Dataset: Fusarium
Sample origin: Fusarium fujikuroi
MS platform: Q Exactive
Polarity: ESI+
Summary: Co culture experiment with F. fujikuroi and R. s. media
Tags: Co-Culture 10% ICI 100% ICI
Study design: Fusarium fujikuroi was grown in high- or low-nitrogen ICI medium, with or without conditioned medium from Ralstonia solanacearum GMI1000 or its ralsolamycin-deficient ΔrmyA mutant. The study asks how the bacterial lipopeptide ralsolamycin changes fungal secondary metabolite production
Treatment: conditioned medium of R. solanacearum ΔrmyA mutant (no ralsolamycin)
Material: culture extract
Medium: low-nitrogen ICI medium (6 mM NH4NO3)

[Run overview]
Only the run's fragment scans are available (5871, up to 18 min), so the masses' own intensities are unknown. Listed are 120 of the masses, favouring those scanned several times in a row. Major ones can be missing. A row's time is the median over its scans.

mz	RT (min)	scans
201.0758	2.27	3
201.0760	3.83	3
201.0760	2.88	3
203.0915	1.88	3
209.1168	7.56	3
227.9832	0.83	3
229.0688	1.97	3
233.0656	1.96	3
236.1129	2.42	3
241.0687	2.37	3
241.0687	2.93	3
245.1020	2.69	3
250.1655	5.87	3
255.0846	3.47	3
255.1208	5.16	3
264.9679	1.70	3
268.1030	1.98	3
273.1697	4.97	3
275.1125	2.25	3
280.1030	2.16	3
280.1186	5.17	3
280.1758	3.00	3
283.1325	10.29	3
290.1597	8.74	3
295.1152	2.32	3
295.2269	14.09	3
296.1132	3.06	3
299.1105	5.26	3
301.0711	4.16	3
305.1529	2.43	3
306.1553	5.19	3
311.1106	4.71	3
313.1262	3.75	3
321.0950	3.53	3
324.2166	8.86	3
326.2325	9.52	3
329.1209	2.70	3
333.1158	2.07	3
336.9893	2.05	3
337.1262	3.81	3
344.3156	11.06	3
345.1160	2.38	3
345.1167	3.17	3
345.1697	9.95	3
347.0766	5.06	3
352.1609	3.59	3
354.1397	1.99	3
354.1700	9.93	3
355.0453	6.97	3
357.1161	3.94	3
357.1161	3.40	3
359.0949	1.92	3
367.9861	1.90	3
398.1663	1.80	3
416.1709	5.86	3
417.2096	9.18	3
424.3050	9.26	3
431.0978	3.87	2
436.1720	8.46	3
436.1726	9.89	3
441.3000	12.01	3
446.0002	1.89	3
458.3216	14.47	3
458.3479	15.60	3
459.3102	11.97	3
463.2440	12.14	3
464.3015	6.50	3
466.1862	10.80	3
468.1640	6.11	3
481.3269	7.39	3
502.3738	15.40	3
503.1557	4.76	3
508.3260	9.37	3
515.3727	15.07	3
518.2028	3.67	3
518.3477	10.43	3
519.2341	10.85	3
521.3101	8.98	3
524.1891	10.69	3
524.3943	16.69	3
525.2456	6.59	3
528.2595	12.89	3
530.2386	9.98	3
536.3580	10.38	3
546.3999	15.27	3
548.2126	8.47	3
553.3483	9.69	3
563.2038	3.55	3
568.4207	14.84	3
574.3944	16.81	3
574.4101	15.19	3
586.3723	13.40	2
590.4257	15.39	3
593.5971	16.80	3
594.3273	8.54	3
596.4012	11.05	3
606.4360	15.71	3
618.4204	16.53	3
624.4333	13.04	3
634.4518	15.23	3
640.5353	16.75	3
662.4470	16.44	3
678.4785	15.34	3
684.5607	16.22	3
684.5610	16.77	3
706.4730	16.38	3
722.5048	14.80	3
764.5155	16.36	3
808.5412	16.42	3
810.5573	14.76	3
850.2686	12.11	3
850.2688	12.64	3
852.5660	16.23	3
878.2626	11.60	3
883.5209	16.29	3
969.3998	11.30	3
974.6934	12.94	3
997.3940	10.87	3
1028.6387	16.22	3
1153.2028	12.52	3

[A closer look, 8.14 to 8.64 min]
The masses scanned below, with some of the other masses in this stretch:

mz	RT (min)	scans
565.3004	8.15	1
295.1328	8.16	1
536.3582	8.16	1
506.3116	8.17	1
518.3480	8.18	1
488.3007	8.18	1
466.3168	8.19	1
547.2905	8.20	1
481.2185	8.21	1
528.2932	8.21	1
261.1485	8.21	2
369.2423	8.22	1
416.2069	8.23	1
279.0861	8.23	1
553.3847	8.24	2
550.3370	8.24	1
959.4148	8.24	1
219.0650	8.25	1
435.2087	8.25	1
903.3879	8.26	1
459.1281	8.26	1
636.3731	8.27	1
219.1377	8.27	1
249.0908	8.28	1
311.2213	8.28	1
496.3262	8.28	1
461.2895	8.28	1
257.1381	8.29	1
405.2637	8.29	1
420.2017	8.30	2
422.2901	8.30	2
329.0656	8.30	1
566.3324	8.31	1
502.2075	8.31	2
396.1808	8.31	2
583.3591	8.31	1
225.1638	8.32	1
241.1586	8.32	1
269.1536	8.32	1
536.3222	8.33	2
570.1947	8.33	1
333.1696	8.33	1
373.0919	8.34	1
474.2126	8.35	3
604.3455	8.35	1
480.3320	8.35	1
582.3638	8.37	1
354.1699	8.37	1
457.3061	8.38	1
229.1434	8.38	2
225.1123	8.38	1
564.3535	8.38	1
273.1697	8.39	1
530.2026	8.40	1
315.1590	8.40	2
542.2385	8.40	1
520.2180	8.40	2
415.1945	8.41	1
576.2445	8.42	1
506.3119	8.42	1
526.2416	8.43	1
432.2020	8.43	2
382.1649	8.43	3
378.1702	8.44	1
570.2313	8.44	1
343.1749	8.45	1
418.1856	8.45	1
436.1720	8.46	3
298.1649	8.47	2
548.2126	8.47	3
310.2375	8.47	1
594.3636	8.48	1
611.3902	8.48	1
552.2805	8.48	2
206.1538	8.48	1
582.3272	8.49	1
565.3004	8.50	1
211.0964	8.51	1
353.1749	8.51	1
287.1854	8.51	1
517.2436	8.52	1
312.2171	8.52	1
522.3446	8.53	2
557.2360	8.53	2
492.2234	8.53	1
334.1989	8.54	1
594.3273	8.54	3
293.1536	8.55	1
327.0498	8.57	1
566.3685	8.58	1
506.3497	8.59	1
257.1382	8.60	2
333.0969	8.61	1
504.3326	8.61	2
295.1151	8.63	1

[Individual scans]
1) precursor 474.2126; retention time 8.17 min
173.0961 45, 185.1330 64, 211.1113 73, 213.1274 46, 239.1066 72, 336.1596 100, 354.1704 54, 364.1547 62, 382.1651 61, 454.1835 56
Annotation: Likely formula C25H31NO8 ([M+H]+, ion C25H32NO8+).
Annotated peaks:
- 173.0961 C12H13O+
- 185.1330 C14H17+
- 213.1274 C15H17O+
- 239.1066 C16H15O2+
- 336.1596 C21H22NO3+
- 354.1704 C21H24NO4+
- 364.1547 C22H22NO4+
- 382.1651 C22H24NO5+ (loss of C3H8O3)

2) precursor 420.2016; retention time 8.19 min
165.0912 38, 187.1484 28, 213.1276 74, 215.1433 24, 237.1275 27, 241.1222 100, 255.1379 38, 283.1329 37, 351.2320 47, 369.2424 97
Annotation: Best ion formula, uncertain: C22H30NO7+.
Annotated peaks:
- 165.0912 C10H13O2+
- 187.1484 C14H19+
- 213.1276 C15H17O+
- 215.1433 C15H19O+
- 237.1275 C17H17O+
- 241.1222 C16H17O2+
- 255.1379 C17H19O2+
- 283.1329 C18H19O3+

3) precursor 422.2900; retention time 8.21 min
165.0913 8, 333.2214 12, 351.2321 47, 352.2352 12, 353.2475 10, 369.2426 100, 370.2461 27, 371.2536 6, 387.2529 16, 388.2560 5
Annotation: Likely formula C24H36O5 ([M+NH4]+, ion C24H40NO5+). Likely class: Steroids and steroid derivatives.
Possible structures for C24H36O5 [M+NH4]+ (probability):
- 3a-7,12-diketo-cholanic-acid, CC(CCC(=O)O)C1CCC2C3C(=O)CC4CC(O)CCC4(C)C3CC(=O)C12C, p=0.15
- 3alpha,12alpha-Dihydroxy-6-oxo-5beta-chol-7-en-24-oic Acid, CC(CCC(=O)O)C1CCC2C3=CC(=O)C4CC(O)CCC4(C)C3CC(O)C21C, p=0.06
- 6,7-diketolithocholic acid, CC(CCC(=O)O)C1CCC2C3C(=O)C(=O)C4CC(O)CCC4(C)C3CCC12C, p=0.05
- not listed, p=0.74
Annotated peaks:
- 165.0913 C10H13O2+
- 333.2214 C24H29O+
- 351.2321 C24H31O2+
- 369.2426 C24H33O3+ (loss of 2 H2O + NH3)
- 387.2529 C24H35O4+ (loss of H2O + NH3)

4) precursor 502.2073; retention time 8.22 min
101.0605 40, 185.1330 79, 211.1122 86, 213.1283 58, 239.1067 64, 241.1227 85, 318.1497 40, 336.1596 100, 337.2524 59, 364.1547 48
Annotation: Likely formula C26H31NO9 ([M+H]+, ion C26H32NO9+).
Annotated peaks:
- 101.0605 C5H9O2+
- 185.1330 C14H17+
- 211.1122 C15H15O+
- 213.1283 C15H17O+
- 239.1067 C16H15O2+
- 241.1227 C16H17O2+
- 318.1497 C21H20NO2+
- 336.1596 C21H22NO3+
- 364.1547 C22H22NO4+

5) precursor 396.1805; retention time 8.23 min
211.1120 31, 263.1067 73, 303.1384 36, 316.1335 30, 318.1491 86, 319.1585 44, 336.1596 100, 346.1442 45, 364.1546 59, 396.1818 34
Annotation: Ion formula C23H26NO5+; adduct and structure open.
Annotated peaks:
- 211.1120 C15H15O+
- 263.1067 C18H15O2+
- 303.1384 C21H19O2+ (loss of C2H7NO3)
- 316.1335 C21H18NO2+
- 318.1491 C21H20NO2+ (loss of C2H6O3)
- 319.1585 C21H21NO2+•
- 336.1596 C21H22NO3+ (loss of C2H4O2)
- 346.1442 C22H20NO3+
- 364.1546 C22H22NO4+ (loss of CH4O)
- 396.1818 C23H26NO5+ precursor

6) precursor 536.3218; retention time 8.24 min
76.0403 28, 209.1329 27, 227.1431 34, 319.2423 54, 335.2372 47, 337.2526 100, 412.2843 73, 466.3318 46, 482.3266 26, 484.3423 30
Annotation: By mass alone: 76.0403 C2H6NO2+.

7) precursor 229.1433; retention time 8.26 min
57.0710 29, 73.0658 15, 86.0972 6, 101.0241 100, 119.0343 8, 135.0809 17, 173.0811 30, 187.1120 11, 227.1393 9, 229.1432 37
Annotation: Likely formula C12H20O4 ([M+H]+, ion C12H21O4+).
Annotated peaks:
- 57.0710 C4H9+
- 73.0658 C4H9O+
- 101.0241 C4H5O3+
- 119.0343 C4H7O4+
- 135.0809 C9H11O+
- 173.0811 C8H13O4+ (loss of C4H8)
- 229.1432 C12H21O4+ precursor

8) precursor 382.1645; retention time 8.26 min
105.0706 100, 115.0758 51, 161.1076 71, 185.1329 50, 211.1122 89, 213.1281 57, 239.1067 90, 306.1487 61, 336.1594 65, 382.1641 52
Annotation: Best ion formula, uncertain: C22H24NO5+.
Annotated peaks:
- 105.0706 C8H9+
- 115.0758 C6H11O2+
- 185.1329 C14H17+
- 211.1122 C15H15O+
- 213.1281 C15H17O+
- 239.1067 C16H15O2+
- 306.1487 C20H20NO2+ (loss of C2H4O3)
- 336.1594 C21H22NO3+ (loss of CH2O2)
- 382.1641 C22H24NO5+ precursor

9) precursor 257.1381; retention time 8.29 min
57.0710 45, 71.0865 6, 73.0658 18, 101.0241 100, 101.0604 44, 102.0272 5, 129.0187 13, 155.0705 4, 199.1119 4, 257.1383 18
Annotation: Best ion formula, uncertain: C13H21O5+. Another ion of the same compound would help confirm this.
Annotated peaks:
- 57.0710 C4H9+
- 71.0865 C5H11+
- 73.0658 C4H9O+
- 101.0241 C4H5O3+
- 101.0604 C5H9O2+
- 129.0187 C5H5O4+
- 155.0705 C8H11O3+
- 257.1383 C13H21O5+ precursor

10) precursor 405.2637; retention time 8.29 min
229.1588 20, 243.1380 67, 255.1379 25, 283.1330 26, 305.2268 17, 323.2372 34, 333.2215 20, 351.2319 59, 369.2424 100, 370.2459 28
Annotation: Appears at about the same time as scan 3, and together they fit one molecule, C24H36O5, as [M+NH4]+ there and [M+H]+ here. That would make the ion C24H37O5+.
Possible structures (probability):
- 7beta-hydroxy-3,12-dioxo-5beta-cholan-24-oate, CC(CCC(=O)O)C1CCC2C3C(O)CC4CC(=O)CCC4(C)C3CC(=O)C12C as [M+H]+, p=0.16
- 3alpha,12alpha-Dihydroxy-6-oxo-5beta-chol-7-en-24-oic Acid, CC(CCC(=O)O)C1CCC2C3=CC(=O)C4CC(O)CCC4(C)C3CC(O)C21C as [M+H]+, p=0.11
- CC(CCC(=O)O)C1CCC2C3C(O)CC4CC(O)CCC4(C)C3C(=O)C(O)C12C as [M+H-H2O]+, p=0.04
- CC12CCC(O)CC1CC(=O)C1(C)C2CC(=O)C2(C)C(CCCC(=O)O)CCC21 as [M+H]+, p=0.03
- not listed, p=0.66
Annotated peaks:
- 229.1588 C16H21O+
- 243.1380 C16H19O2+
- 305.2268 C23H29+
- 323.2372 C23H31O+
- 333.2215 C24H29O+
- 351.2319 C24H31O2+ (loss of 3 H2O)
- 369.2424 C24H33O3+ (loss of 2 H2O)

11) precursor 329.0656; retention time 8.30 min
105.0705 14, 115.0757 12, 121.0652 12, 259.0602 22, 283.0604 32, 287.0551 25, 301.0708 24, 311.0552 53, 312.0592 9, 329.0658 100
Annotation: Ion formula C17H13O7+; adduct and structure open.
Annotated peaks:
- 259.0602 C14H11O5+ (loss of C3H2O2)
- 283.0604 C16H11O5+ (loss of CH2O2)
- 287.0551 C15H11O6+ (loss of C2H2O)
- 301.0708 C16H13O6+ (loss of CO)
- 311.0552 C17H11O6+ (loss of H2O)
- 329.0658 C17H13O7+ precursor

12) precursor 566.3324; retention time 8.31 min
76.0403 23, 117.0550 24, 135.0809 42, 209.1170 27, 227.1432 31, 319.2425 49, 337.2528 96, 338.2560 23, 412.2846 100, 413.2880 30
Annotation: Likely CC(CCC(=O)NCC(=O)O)C1CCC2C3C(O)CC4CC(OC(=O)CCC(=O)O)CCC4(C)C3CC(O)C12C (C30H47NO9, [M+H]+). Likely class: Steroids and steroid derivatives.
Possible structures for C30H47NO9 [M+H]+ (probability):
- CC(CCC(=O)NCC(=O)O)C1CCC2C3C(O)CC4CC(OC(=O)CCC(=O)O)CCC4(C)C3CC(O)C12C, p=0.71
- not listed, p=0.29
Annotated peaks:
- 76.0403 C2H6NO2+
- 117.0550 C5H9O3+
- 135.0809 C9H11O+
- 209.1170 C12H17O3+
- 227.1432 C16H19O+
- 337.2528 C24H33O+
- 412.2846 C26H38NO3+

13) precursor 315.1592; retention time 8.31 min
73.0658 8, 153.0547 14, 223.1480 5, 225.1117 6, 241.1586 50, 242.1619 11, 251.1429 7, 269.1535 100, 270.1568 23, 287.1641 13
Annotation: Likely formula C19H22O4 ([M+H]+, ion C19H23O4+).
Possible structures for C19H22O4 [M+H]+ (probability):
- C=C(C)C1OC(=O)C=C2C1=CC1OC(=O)C3(C)CCCC2(C)C13, p=0.12
- Gibberellin A120, C=C1CC23CC1CCC2C12C=CCC(C)(C(=O)O1)C2C3C(=O)O, p=0.04
- not listed, p=0.84
Annotated peaks:
- 73.0658 C4H9O+
- 153.0547 C8H9O3+
- 223.1480 C17H19+ (loss of C2H4O4)
- 241.1586 C17H21O+ (loss of C2H2O3)
- 251.1429 C18H19O+ (loss of CH2O2 + H2O)
- 269.1535 C18H21O2+ (loss of CH2O2)
- 287.1641 C18H23O3+ (loss of CO)

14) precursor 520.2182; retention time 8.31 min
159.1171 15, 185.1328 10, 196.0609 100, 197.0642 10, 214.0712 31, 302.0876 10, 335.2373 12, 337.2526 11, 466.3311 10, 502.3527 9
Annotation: Best ion formula, uncertain: C26H34NO10+. Another ion of the same compound would help confirm this.
Annotated peaks:
- 159.1171 C12H15+
- 185.1328 C14H17+
- 196.0609 C9H10NO4+
- 214.0712 C9H12NO5+
- 302.0876 C12H16NO8+
- 335.2373 C24H31O+

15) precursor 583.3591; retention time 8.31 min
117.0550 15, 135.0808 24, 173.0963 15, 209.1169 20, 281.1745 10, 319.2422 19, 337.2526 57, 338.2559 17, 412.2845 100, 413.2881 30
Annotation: Appears at about the same time as scan 12, and the two masses fit one molecule, C30H47NO9, as [M+H]+ there and [M+NH4]+ here. [M+NH4]+ of C30H47NO9; best candidate, uncertain: CC(CCC(=O)NCC(=O)O)C1CCC2C3C(O)CC4CC(OC(=O)CCC(=O)O)CCC4(C)C3CC(O)C12C. Likely class: Steroids and steroid derivatives.
Possible structures for C30H47NO9 [M+NH4]+ (probability):
- CC(CCC(=O)NCC(=O)O)C1CCC2C3C(O)CC4CC(OC(=O)CCC(=O)O)CCC4(C)C3CC(O)C12C, p=0.56
- CC(CCC(=O)NCC(=O)O)C1CCC2C3C(O)CC4CC(O)CCC4(C)C3CC(OC(=O)CCC(=O)O)C12C (in silico), p=0.03
- not listed, p=0.41
Annotated peaks:
- 117.0550 C5H9O3+
- 135.0808 C9H11O+
- 173.0963 C12H13O+
- 281.1745 C16H25O4+
- 319.2422 C24H31+
- 412.2845 C23H40O6+•

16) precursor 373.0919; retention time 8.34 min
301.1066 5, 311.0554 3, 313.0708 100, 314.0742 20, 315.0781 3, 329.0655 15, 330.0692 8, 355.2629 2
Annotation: Likely formula C19H16O8 ([M+H]+, ion C19H17O8+).
Annotated peaks:
- 313.0708 C17H13O6+ (loss of C2H4O2)
- 329.0655 C17H13O7+ (loss of C2H4O)

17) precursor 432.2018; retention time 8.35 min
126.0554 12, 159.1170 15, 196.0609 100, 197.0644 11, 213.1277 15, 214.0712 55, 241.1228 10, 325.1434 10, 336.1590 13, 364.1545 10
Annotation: Probably not a sample metabolite as such: calcium adduct ion, CaC17H34N3O7+.

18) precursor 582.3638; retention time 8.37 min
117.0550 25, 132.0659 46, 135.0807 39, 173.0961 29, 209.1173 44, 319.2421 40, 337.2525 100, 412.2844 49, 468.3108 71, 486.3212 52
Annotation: Best ion formula, uncertain: C31H52NO9+. Another ion of the same compound would help confirm this.
Annotated peaks:
- 117.0550 C5H9O3+
- 132.0659 C5H10NO3+
- 135.0807 C9H11O+
- 173.0961 C12H13O+
- 209.1173 C12H17O3+
- 319.2421 C24H31+
- 412.2844 C23H40O6+•
- 468.3108 C29H42NO4+

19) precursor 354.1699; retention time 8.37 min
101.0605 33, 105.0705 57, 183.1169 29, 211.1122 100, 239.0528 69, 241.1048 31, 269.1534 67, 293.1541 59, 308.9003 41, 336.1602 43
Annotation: Best ion formula, uncertain: C21H24NO4+. This scan alone may not settle the call.
Annotated peaks:
- 101.0605 C5H9O2+
- 105.0705 C8H9+
- 183.1169 C14H15+
- 211.1122 C15H15O+
- 269.1534 C18H21O2+ (loss of C3H3NO2)
- 293.1541 C20H21O2+ (loss of CH3NO2)
- 336.1602 C21H22NO3+ (loss of H2O)

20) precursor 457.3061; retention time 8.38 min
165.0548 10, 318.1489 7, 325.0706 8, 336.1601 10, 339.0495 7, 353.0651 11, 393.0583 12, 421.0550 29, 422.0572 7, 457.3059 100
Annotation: Unassigned.

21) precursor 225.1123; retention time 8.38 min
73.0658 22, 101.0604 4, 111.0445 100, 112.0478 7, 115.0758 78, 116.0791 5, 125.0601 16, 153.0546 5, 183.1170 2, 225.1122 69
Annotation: Likely formula C12H16O4 ([M+H]+, ion C12H17O4+).
Annotated peaks:
- 73.0658 C4H9O+
- 111.0445 C6H7O2+
- 115.0758 C6H11O2+
- 125.0601 C7H9O2+
- 153.0546 C8H9O3+ (loss of C4H8O)
- 225.1122 C12H17O4+ precursor

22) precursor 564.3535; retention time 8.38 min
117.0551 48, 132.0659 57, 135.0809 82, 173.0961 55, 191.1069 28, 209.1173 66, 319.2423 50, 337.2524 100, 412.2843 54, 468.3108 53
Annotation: Best ion formula, uncertain: C31H50NO8+.
Annotated peaks:
- 117.0551 C5H9O3+
- 132.0659 C5H10NO3+
- 135.0809 C9H11O+
- 173.0961 C12H13O+
- 191.1069 C12H15O2+
- 209.1173 C12H17O3+
- 337.2524 C24H33O+
- 468.3108 C29H42NO4+

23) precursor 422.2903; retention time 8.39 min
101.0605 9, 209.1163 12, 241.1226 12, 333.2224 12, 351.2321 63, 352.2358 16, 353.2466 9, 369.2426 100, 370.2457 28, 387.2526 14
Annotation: Likely formula C24H36O5 ([M+NH4]+, ion C24H40NO5+). Likely class: Steroids and steroid derivatives.
Possible structures for C24H36O5 [M+NH4]+ (probability):
- 3a-7,12-diketo-cholanic-acid, CC(CCC(=O)O)C1CCC2C3C(=O)CC4CC(O)CCC4(C)C3CC(=O)C12C, p=0.15
- 3alpha,12alpha-Dihydroxy-6-oxo-5beta-chol-7-en-24-oic Acid, CC(CCC(=O)O)C1CCC2C3=CC(=O)C4CC(O)CCC4(C)C3CC(O)C21C, p=0.06
- 6,7-diketolithocholic acid, CC(CCC(=O)O)C1CCC2C3C(=O)C(=O)C4CC(O)CCC4(C)C3CCC12C, p=0.05
- not listed, p=0.74
Annotated peaks:
- 101.0605 C5H9O2+
- 333.2224 C24H29O+
- 351.2321 C24H31O2+
- 369.2426 C24H33O3+ (loss of 2 H2O + NH3)
- 387.2526 C24H35O4+ (loss of H2O + NH3)

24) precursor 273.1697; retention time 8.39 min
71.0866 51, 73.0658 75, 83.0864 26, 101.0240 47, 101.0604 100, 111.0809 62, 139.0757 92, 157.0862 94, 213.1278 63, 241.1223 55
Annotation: Best ion formula, uncertain: C14H25O5+. Another ion of the same compound would help confirm this.
Annotated peaks:
- 71.0866 C5H11+
- 73.0658 C4H9O+
- 83.0864 C6H11+
- 101.0240 C4H5O3+
- 101.0604 C5H9O2+
- 111.0809 C7H11O+
- 139.0757 C8H11O2+
- 157.0862 C8H13O3+

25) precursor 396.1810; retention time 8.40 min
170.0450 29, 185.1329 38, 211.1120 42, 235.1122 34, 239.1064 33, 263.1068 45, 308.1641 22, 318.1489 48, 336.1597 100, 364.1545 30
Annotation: Likely formula C23H25NO5 ([M+H]+, ion C23H26NO5+).
Annotated peaks:
- 170.0450 C7H8NO4+
- 185.1329 C14H17+
- 211.1120 C15H15O+
- 235.1122 C17H15O+
- 263.1068 C18H15O2+
- 318.1489 C21H20NO2+ (loss of C2H6O3)
- 336.1597 C21H22NO3+ (loss of C2H4O2)
- 364.1545 C22H22NO4+ (loss of CH4O)

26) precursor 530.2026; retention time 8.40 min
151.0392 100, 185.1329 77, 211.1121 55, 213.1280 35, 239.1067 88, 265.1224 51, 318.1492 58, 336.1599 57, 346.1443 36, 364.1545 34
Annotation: Likely formula C27H31NO10 ([M+H]+, ion C27H32NO10+).
Annotated peaks:
- 151.0392 C8H7O3+
- 185.1329 C14H17+
- 211.1121 C15H15O+
- 213.1280 C15H17O+
- 239.1067 C16H15O2+
- 265.1224 C18H17O2+
- 318.1492 C21H20NO2+
- 336.1599 C21H22NO3+
- 346.1443 C22H20NO3+
- 364.1545 C22H22NO4+

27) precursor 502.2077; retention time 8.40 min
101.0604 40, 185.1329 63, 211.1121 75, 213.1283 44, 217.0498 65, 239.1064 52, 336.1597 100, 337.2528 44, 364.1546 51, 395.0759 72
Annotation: Likely formula C26H31NO9 ([M+H]+, ion C26H32NO9+).
Annotated peaks:
- 101.0604 C5H9O2+
- 185.1329 C14H17+
- 211.1121 C15H15O+
- 213.1283 C15H17O+
- 217.0498 C12H9O4+
- 239.1064 C16H15O2+
- 336.1597 C21H22NO3+
- 364.1546 C22H22NO4+

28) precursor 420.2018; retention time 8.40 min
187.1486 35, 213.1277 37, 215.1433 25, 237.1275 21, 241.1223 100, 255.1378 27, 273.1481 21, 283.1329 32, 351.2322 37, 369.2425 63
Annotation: Best ion formula, uncertain: C22H30NO7+.
Annotated peaks:
- 187.1486 C14H19+
- 213.1277 C15H17O+
- 215.1433 C15H19O+
- 237.1275 C17H17O+
- 241.1223 C16H17O2+
- 255.1378 C17H19O2+
- 283.1329 C18H19O3+

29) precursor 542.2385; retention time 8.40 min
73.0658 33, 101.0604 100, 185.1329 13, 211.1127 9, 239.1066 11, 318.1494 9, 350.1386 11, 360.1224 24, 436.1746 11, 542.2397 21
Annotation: By mass alone: 101.0604 C5H9O2+, 73.0658 C4H9O+.

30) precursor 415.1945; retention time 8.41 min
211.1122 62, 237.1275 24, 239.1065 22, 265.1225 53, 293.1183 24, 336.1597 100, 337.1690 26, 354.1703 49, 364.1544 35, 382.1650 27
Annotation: Likely formula C23H27NO6 ([M+H]+, ion C23H28NO6+). What was isolated is the M+1 isotope of that ion.

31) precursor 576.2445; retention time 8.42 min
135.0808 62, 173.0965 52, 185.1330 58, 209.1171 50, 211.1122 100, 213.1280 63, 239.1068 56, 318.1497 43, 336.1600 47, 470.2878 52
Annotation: Likely formula C29H37NO11 ([M+H]+, ion C29H38NO11+).
Annotated peaks:
- 135.0808 C9H11O+
- 173.0965 C12H13O+
- 185.1330 C14H17+
- 209.1171 C12H17O3+
- 211.1122 C15H15O+
- 213.1280 C15H17O+
- 239.1068 C16H15O2+
- 318.1497 C21H20NO2+
- 336.1600 C21H22NO3+

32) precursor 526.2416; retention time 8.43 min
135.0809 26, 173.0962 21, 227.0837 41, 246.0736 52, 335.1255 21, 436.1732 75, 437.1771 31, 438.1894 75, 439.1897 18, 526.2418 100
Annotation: By mass alone: 135.0809 C9H11O+.

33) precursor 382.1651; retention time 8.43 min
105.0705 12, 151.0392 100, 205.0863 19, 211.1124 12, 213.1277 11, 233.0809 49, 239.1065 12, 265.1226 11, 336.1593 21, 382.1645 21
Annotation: Ion formula C22H24NO5+; adduct and structure open.
Annotated peaks:
- 105.0705 C8H9+
- 151.0392 C8H7O3+
- 205.0863 C12H13O3+
- 211.1124 C15H15O+
- 213.1277 C15H17O+
- 233.0809 C13H13O4+
- 239.1065 C16H15O2+
- 265.1226 C18H17O2+
- 336.1593 C21H22NO3+ (loss of CH2O2)
- 382.1645 C22H24NO5+ precursor

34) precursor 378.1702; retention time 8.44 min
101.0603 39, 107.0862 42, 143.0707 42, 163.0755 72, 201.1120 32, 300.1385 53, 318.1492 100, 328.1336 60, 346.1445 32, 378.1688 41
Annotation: Best ion formula, uncertain: C23H24NO4+.
Annotated peaks:
- 101.0603 C5H9O2+
- 107.0862 C8H11+
- 143.0707 C7H11O3+
- 163.0755 C10H11O2+
- 201.1120 C10H17O4+
- 300.1385 C21H18NO+ (loss of C2H6O3)
- 318.1492 C21H20NO2+ (loss of C2H4O2)
- 328.1336 C22H18NO2+
- 346.1445 C22H20NO3+ (loss of CH4O)
- 378.1688 C23H24NO4+ precursor

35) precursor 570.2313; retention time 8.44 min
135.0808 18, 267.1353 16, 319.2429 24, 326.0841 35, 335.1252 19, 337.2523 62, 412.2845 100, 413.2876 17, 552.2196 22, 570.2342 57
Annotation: By mass alone: 135.0808 C9H11O+.

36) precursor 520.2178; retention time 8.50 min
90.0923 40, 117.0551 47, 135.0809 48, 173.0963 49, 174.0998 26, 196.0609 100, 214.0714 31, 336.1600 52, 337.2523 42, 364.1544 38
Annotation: Ranked ion formulas (unconfirmed): C26H34NO10+, score 0.62. Under C26H34NO10+: peaks explained: 336.1600 C21H22NO3+, 214.0714 C9H12NO5+, 196.0609 C9H10NO4+, 173.0963 C12H13O+, 135.0809 C9H11O+, 117.0551 C5H9O3+.

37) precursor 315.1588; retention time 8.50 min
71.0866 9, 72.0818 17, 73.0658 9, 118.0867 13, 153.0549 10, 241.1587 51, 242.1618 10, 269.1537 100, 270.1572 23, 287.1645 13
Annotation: Likely formula C19H22O4 ([M+H]+, ion C19H23O4+).
Possible structures for C19H22O4 [M+H]+ (probability):
- C=C(C)C1OC(=O)C=C2C1=CC1OC(=O)C3(C)CCCC2(C)C13, p=0.11
- Gibberellin A120, C=C1CC23CC1CCC2C12C=CCC(C)(C(=O)O1)C2C3C(=O)O, p=0.04
- not listed, p=0.85
Annotated peaks:
- 71.0866 C5H11+
- 73.0658 C4H9O+
- 153.0549 C8H9O3+
- 241.1587 C17H21O+ (loss of C2H2O3)
- 269.1537 C18H21O2+ (loss of CH2O2)
- 287.1645 C18H23O3+ (loss of CO)

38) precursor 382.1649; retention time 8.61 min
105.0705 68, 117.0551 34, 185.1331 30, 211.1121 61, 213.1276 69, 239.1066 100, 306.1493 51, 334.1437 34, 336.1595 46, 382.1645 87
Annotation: Ion formula C22H24NO5+; adduct and structure open.
Annotated peaks:
- 105.0705 C8H9+
- 117.0551 C5H9O3+
- 185.1331 C14H17+
- 211.1121 C15H15O+
- 213.1276 C15H17O+
- 239.1066 C16H15O2+
- 306.1493 C20H20NO2+ (loss of C2H4O3)
- 334.1437 C21H20NO3+ (loss of CH4O2)
- 336.1595 C21H22NO3+ (loss of CH2O2)
- 382.1645 C22H24NO5+ precursor

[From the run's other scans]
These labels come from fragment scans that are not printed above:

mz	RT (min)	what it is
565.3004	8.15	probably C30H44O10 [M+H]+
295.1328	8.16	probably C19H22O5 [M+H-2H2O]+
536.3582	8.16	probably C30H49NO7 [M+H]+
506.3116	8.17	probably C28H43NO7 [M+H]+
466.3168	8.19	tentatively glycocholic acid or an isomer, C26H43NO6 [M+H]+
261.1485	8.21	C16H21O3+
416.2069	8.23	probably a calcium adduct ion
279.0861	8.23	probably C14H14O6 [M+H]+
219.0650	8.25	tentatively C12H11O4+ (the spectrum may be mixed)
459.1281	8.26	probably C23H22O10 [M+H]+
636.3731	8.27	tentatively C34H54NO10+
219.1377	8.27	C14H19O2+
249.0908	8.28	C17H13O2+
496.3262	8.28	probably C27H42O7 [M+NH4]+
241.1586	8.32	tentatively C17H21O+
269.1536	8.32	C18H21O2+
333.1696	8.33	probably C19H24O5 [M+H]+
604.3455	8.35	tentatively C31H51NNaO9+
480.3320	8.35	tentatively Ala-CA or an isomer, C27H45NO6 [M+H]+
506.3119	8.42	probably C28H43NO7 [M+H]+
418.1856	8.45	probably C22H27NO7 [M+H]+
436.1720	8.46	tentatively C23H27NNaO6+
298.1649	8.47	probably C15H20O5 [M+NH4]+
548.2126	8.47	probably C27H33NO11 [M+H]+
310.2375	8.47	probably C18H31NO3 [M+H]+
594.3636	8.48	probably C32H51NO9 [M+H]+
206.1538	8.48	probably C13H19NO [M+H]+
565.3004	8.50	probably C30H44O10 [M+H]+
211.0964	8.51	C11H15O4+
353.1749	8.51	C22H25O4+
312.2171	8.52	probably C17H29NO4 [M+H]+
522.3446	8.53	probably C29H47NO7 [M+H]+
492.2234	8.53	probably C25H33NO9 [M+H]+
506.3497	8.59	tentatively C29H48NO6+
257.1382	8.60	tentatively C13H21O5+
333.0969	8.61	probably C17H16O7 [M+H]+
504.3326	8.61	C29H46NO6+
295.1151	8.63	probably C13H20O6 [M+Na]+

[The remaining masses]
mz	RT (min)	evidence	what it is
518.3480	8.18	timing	probably [M+H-H2O]+ of the molecule that gives 536.3582 (C30H49NO7)
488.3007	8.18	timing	probably [M+Na]+ of the molecule that gives 466.3168 (tentatively glycocholic acid or an isomer)
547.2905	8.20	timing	probably [M+H-H2O]+ of the molecule that gives 565.3004 (C30H44O10)
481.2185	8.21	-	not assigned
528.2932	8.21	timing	probably [M+Na]+ of the molecule that gives 506.3116 (C28H43NO7)
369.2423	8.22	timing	probably [M+H-2H2O]+ of the molecule that gives 405.2637 (C24H36O5)
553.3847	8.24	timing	probably [M+NH4]+ of the molecule that gives 536.3582 (C30H49NO7)
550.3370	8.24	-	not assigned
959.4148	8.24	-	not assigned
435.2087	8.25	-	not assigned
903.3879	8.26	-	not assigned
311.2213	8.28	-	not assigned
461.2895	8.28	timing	probably [M+H-H2O]+ of the molecule that gives 496.3262 (C27H42O7)
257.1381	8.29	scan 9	tentatively C13H21O5+
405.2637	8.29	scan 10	probably C24H36O5 [M+H]+
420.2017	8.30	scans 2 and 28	tentatively C22H30NO7+
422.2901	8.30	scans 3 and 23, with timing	probably [M+NH4]+ of the molecule that gives 405.2637 (C24H36O5)
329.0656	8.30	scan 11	C17H13O7+
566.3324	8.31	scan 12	likely CC(CCC(=O)NCC(=O)O)C1CCC2C3C(O)CC4CC(OC(=O)CCC(=O)O)CCC4(C)C3CC(O)C12C, C30H47NO9 [M+H]+
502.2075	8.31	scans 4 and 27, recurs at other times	probably C26H31NO9 [M+H]+ (perhaps background, or a peak's tail)
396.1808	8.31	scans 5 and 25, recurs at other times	probably C23H25NO5 [M+H]+ (perhaps background, or a peak's tail)
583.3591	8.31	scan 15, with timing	probably [M+NH4]+ of the molecule that gives 566.3324 (C30H47NO9)
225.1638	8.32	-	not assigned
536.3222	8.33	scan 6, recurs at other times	not assigned (perhaps background, or a peak's tail)
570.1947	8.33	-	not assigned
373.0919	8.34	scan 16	probably C19H16O8 [M+H]+
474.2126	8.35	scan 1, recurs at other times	probably C25H31NO8 [M+H]+ (perhaps background, or a peak's tail)
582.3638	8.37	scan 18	tentatively C31H52NO9+
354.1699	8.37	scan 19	tentatively C21H24NO4+
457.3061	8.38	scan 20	not assigned
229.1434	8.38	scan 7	probably C12H20O4 [M+H]+
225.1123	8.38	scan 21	probably C12H16O4 [M+H]+
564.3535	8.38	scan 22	tentatively C31H50NO8+
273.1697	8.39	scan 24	tentatively C14H25O5+
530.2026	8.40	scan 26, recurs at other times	probably C27H31NO10 [M+H]+ (perhaps background, or a peak's tail)
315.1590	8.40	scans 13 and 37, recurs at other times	probably C19H22O4 [M+H]+ (perhaps background, or a peak's tail)
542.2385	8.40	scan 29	not assigned
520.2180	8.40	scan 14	tentatively C26H34NO10+
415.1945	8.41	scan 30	perhaps an isotope peak of C23H28NO6+
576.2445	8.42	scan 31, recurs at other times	probably C29H37NO11 [M+H]+ (perhaps background, or a peak's tail)
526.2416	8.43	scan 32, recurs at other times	not assigned (perhaps background, or a peak's tail)
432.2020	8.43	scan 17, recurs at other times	probably a calcium adduct ion (perhaps background, or a peak's tail)
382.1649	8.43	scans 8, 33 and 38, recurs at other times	tentatively C22H24NO5+ (perhaps background, or a peak's tail)
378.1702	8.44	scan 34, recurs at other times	tentatively C23H24NO4+ (perhaps background, or a peak's tail)
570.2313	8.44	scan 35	not assigned
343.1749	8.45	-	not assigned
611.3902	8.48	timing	probably [M+NH4]+ of the molecule that gives 594.3636 (C32H51NO9)
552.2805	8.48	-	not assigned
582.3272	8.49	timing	probably [M+NH4]+ of the molecule that gives 565.3004 (C30H44O10)
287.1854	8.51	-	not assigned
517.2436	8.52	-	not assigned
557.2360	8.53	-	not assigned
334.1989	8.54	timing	probably [M+Na]+ of the molecule that gives 312.2171 (C17H29NO4)
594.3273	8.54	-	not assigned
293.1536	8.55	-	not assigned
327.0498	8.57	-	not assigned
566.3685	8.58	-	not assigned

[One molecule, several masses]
- At 8.15 min, 2 masses probably come from one molecule, C30H44O10: 565.3004 [M+H]+ and 547.2905 [M+H-H2O]+.
- At 8.16 min, 3 masses probably come from one molecule, C30H49NO7: 536.3582 [M+H]+, 553.3847 [M+NH4]+ and 518.3480 [M+H-H2O]+.
- At 8.17 min, 2 masses probably come from one molecule, C28H43NO7: 506.3116 [M+H]+ and 528.2932 [M+Na]+.
- At 8.19 min, 2 masses probably come from one molecule, tentatively glycocholic acid or an isomer (C26H43NO6): 466.3168 [M+H]+ and 488.3007 [M+Na]+.
- At 8.28 min, 2 masses probably come from one molecule, C27H42O7: 496.3262 [M+NH4]+ and 461.2895 [M+H-H2O]+.
- At 8.29 min, 3 masses probably come from one molecule, C24H36O5: 405.2637 [M+H]+, 422.2901 [M+NH4]+ and 369.2423 [M+H-2H2O]+.
- At 8.31 min, 2 masses probably come from one molecule, likely CC(CCC(=O)NCC(=O)O)C1CCC2C3C(O)CC4CC(OC(=O)CCC(=O)O)CCC4(C)C3CC(O)C12C (C30H47NO9): 566.3324 [M+H]+ and 583.3591 [M+NH4]+.
- At 8.48 min, 2 masses probably come from one molecule, C32H51NO9: 594.3636 [M+H]+ and 611.3902 [M+NH4]+.
- At 8.50 min, 2 masses probably come from one molecule, C30H44O10: 565.3004 [M+H]+ and 582.3272 [M+NH4]+.
- At 8.52 min, 2 masses probably come from one molecule, C17H29NO4: 312.2171 [M+H]+ and 334.1989 [M+Na]+.